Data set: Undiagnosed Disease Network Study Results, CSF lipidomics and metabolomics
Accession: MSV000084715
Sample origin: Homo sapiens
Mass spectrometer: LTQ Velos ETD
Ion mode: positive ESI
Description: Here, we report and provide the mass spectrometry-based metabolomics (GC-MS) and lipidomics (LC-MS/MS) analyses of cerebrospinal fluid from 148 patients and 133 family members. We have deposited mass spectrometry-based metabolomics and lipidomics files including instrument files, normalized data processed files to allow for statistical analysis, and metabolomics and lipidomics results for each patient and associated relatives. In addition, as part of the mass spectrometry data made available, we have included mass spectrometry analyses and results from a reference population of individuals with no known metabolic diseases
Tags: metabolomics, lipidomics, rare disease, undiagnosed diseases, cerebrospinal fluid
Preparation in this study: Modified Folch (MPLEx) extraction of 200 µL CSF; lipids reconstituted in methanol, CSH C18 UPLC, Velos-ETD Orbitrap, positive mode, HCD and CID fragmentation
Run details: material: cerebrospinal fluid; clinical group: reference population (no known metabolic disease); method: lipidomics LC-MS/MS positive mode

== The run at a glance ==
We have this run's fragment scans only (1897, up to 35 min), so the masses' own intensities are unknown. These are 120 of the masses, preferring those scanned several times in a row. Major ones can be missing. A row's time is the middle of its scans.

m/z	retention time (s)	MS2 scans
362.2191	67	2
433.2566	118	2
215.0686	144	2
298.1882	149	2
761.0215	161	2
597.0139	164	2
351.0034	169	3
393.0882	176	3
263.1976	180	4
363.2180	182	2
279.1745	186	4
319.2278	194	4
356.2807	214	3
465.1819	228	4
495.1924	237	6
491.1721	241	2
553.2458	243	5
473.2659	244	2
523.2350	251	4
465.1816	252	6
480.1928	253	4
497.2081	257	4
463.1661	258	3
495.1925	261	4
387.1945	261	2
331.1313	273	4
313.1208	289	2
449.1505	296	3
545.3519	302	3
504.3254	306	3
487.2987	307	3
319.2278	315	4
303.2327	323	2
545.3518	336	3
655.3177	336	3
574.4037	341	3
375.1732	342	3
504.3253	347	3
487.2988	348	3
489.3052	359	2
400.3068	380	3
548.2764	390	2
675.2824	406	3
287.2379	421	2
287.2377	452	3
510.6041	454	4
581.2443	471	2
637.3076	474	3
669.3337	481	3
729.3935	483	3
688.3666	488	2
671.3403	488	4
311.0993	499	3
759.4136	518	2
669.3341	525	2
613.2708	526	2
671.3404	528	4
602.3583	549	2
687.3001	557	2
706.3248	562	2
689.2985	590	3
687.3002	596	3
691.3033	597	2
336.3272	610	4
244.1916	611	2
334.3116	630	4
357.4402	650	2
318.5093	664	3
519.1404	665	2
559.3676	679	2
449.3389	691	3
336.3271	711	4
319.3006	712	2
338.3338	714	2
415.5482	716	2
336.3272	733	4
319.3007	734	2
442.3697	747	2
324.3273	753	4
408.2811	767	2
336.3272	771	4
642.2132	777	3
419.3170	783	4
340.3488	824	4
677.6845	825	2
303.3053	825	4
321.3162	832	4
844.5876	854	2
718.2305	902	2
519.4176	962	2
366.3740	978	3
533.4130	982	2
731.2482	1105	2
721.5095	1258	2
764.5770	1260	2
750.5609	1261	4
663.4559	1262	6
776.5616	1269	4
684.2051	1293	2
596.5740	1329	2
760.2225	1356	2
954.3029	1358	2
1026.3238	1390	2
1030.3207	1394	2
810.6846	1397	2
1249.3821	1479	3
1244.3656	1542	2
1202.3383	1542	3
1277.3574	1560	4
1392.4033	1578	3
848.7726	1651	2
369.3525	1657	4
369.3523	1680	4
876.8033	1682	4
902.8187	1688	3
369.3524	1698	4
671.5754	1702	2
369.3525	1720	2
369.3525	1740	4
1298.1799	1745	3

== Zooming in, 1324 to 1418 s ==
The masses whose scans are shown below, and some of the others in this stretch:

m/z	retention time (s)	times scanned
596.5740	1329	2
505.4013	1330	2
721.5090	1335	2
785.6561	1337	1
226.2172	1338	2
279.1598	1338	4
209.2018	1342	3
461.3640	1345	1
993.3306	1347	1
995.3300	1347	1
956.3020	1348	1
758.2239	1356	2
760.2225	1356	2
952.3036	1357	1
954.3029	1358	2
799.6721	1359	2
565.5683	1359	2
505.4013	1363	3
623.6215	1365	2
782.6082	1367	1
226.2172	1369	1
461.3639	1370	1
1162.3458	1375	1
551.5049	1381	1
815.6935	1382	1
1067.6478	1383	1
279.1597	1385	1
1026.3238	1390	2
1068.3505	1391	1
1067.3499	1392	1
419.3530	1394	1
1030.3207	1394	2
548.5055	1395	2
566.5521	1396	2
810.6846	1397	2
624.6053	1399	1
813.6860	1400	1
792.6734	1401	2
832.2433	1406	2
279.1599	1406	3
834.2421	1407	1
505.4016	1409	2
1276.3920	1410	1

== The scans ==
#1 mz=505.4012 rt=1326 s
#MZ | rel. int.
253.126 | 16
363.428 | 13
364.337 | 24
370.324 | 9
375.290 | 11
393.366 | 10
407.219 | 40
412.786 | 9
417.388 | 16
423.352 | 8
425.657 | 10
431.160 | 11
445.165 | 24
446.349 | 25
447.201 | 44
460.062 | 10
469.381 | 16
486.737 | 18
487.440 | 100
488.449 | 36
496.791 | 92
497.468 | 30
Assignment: Mass differences fit 2 H2O to 469.381. Tentative composition C30H53N2O4+. This scan alone may not settle the call.

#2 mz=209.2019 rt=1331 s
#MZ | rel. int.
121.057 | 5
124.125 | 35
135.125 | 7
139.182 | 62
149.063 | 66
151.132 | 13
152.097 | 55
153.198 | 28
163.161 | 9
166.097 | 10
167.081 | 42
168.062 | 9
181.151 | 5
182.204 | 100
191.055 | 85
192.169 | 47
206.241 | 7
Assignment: Ion formula C13H25N2+; adduct and structure open. This scan alone may not settle the call.

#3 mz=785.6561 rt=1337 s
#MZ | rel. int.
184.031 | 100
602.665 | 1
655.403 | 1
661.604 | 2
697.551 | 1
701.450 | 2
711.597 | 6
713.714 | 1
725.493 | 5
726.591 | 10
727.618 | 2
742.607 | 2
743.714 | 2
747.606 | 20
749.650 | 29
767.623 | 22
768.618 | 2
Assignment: Tentative composition C45H90N2O6P+. Estimated probability 0.61.

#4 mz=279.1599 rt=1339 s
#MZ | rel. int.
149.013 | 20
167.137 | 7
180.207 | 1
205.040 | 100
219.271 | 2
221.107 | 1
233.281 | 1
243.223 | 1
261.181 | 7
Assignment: Ion formula C16H23O4+; adduct and structure open. This scan alone may not settle the call. Some main peaks are unassigned, so the spectrum may be mixed.

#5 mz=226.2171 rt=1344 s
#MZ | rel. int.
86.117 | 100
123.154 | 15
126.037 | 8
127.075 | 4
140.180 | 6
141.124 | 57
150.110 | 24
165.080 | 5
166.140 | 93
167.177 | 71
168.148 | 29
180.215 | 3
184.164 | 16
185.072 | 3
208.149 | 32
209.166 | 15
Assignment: Tentative composition C14H28NO+. This scan alone may not settle the call.

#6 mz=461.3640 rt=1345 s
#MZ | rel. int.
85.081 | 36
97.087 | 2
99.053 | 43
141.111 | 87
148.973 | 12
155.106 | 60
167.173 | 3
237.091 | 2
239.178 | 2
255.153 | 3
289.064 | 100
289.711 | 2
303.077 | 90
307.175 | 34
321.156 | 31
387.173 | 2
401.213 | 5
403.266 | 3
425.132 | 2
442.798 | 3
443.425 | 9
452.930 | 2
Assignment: Ion formula C29H49O4+; adduct and structure open. This scan alone may not settle the call. Some main peaks are unassigned, so the spectrum may be mixed.

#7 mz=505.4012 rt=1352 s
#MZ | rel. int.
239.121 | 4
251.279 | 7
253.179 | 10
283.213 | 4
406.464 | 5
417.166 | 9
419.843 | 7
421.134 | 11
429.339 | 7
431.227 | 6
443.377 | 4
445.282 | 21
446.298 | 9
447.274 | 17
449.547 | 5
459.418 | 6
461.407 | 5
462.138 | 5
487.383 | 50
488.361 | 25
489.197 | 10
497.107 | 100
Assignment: Tentative composition C30H53N2O4+. This scan alone may not settle the call.

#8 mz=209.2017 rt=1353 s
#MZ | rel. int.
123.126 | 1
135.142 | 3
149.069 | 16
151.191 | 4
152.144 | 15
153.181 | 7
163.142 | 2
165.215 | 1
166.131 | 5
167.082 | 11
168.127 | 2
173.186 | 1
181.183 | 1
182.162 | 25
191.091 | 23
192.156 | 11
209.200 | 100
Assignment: Fragments with one fitting formula: 152.144 C10H18N+.

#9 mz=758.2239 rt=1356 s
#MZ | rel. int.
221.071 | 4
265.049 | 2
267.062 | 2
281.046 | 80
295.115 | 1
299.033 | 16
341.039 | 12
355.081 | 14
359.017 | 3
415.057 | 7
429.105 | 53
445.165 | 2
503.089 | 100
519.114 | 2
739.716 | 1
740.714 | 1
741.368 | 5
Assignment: Reads as siloxane background ion. This scan alone may not settle the call. Estimated probability 0.93.

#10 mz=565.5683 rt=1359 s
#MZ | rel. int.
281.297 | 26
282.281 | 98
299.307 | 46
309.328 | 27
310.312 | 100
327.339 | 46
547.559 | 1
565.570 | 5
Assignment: Likely N-[2-(hexadecanoylamino)ethyl]octadecanamide, CCCCCCCCCCCCCCCCCC(=O)NCCNC(=O)CCCCCCCCCCCCCCC or a close isomer (C36H72N2O2, [M+H]+). Estimated probability 0.73. Class: Fatty Acyls.

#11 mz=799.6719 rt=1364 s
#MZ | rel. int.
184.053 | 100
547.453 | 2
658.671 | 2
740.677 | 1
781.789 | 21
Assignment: Ion C46H92N2O6P+, likely [M+H]+ of C46H91N2O6P; structure open. This scan alone may not settle the call. Estimated probability 0.85.

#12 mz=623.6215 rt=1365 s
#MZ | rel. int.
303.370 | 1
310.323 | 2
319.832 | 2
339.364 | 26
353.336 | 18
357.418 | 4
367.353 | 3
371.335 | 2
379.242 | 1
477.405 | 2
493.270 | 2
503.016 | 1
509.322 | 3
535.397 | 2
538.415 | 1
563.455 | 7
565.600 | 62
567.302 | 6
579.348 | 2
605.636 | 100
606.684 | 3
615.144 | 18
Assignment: Reads as inorganic or metal-containing ion. This scan alone may not settle the call. Estimated probability 0.78.

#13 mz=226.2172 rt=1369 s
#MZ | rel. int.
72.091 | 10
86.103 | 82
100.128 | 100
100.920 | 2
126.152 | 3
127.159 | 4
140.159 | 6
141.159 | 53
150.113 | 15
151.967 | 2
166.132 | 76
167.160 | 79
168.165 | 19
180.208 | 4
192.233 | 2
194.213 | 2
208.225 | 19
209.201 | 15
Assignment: Tentative composition C14H28NO+. This scan alone may not settle the call.

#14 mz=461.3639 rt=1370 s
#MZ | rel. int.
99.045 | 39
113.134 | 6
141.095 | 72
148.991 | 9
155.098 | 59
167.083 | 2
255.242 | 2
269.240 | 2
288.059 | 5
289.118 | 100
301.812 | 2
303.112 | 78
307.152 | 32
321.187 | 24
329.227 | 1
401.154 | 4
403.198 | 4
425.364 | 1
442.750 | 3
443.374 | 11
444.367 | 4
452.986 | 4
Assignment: Tentative composition C29H49O4+. This scan alone may not settle the call. Some main peaks are unassigned, so the spectrum may be mixed.

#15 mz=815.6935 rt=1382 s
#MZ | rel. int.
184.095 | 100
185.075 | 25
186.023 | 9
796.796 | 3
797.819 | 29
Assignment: Tentative composition C47H94N2O6P+. The selected precursor is its M+2 isotope peak.

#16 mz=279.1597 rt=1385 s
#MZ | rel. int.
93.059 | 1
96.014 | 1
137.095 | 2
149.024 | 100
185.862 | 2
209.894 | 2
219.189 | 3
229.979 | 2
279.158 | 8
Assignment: Tentatively Dibutyl phthalate, CCCCOC(=O)c1ccccc1C(=O)OCCCC or a related isomer (C16H22O4, [M+H]+). Estimated probability 0.52. Class: Benzene and substituted derivatives.

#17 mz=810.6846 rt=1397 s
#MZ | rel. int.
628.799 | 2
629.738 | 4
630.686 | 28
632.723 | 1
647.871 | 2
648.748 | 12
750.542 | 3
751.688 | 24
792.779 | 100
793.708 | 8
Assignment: Tentative composition C48H92NO8+. This scan alone may not settle the call. Some main peaks are unassigned, so the spectrum may be mixed.

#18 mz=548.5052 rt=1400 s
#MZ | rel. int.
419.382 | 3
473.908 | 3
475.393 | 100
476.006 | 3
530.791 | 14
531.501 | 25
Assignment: Tentative composition C35H66NO3+. This scan alone may not settle the call. Some main peaks are unassigned, so the spectrum may be mixed.

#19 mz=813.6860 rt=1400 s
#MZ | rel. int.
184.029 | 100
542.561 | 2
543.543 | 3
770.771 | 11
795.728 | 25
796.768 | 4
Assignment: Likely the lipid SM 42:2;O2 (C47H93N2O6P, [M+H]+). This scan alone may not settle the call. Estimated probability 0.81.

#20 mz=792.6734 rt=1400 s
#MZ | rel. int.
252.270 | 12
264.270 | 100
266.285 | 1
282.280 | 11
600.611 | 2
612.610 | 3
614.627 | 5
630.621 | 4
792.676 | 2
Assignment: Likely the lipid HexCer 42:2;O2 (C48H91NO8, [M+H-H2O]+). Estimated probability 0.82.

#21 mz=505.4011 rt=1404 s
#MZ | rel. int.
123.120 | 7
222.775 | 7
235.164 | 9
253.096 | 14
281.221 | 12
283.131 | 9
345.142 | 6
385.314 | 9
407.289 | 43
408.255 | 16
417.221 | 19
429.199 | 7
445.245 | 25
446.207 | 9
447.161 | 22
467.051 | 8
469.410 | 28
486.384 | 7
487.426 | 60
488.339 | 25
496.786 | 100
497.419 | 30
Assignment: Tentative composition C30H53N2O4+. This scan alone may not settle the call.

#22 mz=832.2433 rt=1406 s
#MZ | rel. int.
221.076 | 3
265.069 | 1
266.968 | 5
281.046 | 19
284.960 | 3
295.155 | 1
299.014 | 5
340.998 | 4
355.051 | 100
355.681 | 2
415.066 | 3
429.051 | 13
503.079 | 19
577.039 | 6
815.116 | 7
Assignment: Reads as siloxane background ion. This scan alone may not settle the call. Estimated probability 0.93.

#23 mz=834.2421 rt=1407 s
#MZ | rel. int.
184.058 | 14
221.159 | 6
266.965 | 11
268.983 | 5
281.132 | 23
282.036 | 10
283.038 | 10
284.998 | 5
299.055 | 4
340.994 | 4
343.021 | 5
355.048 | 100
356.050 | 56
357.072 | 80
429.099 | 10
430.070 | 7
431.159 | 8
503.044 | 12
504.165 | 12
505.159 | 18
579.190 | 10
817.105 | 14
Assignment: Reads as siloxane background ion. This scan alone may not settle the call. Estimated probability 0.93.

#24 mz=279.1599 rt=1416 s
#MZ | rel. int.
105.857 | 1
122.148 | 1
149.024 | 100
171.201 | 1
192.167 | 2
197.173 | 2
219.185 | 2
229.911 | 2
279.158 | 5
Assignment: Ion C16H23O4+, likely [M+H]+ of C16H22O4; structure open. Estimated probability 0.90. Class: Benzene and substituted derivatives.

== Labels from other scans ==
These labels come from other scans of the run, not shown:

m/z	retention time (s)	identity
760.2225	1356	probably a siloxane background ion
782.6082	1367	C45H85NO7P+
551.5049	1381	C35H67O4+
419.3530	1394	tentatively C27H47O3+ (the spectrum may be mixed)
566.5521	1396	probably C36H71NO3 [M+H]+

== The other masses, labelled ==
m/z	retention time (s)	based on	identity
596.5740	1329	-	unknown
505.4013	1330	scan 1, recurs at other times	tentatively C30H53N2O4+ (perhaps background, or a peak's tail)
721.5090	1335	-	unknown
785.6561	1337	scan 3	tentatively C45H90N2O6P+
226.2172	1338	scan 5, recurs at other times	tentatively C14H28NO+ (perhaps background, or a peak's tail)
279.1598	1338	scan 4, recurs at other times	probably C16H23O4+ (the spectrum may be mixed) (perhaps background, or a peak's tail)
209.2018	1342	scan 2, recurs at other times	probably C13H25N2+ (perhaps background, or a peak's tail)
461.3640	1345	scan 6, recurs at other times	probably C29H49O4+ (the spectrum may be mixed) (perhaps background, or a peak's tail)
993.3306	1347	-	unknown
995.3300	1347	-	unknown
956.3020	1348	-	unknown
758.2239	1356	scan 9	probably a siloxane background ion
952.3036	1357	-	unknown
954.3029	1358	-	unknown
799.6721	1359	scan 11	probably C46H91N2O6P [M+H]+
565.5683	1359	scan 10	likely N-[2-(hexadecanoylamino)ethyl]octadecanamide or an isomer, C36H72N2O2 [M+H]+, usually a lab contaminant
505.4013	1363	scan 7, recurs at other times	tentatively C30H53N2O4+ (perhaps background, or a peak's tail)
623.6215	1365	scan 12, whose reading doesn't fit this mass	unknown
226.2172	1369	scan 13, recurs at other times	tentatively C14H28NO+ (perhaps background, or a peak's tail)
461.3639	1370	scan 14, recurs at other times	tentatively C29H49O4+ (the spectrum may be mixed) (perhaps background, or a peak's tail)
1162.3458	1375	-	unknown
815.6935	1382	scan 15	perhaps an isotope peak of C47H94N2O6P+
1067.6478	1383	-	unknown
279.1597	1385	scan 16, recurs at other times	tentatively Dibutyl phthalate or an isomer, C16H22O4 [M+H]+, usually a lab contaminant (perhaps background, or a peak's tail)
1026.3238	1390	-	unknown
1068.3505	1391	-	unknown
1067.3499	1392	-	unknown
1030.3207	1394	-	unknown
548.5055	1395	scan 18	tentatively C35H66NO3+ (the spectrum may be mixed)
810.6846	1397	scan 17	tentatively C48H92NO8+ (the spectrum may be mixed)
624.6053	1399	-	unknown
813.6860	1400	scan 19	likely SM 42:2;O2, C47H93N2O6P [M+H]+
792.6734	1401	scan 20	likely HexCer 42:2;O2, C48H91NO8 [M+H-H2O]+
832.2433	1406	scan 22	probably a siloxane background ion
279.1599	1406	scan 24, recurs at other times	probably C16H22O4 [M+H]+ (perhaps background, or a peak's tail)
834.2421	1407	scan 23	probably a siloxane background ion
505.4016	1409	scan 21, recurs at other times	tentatively C30H53N2O4+ (perhaps background, or a peak's tail)
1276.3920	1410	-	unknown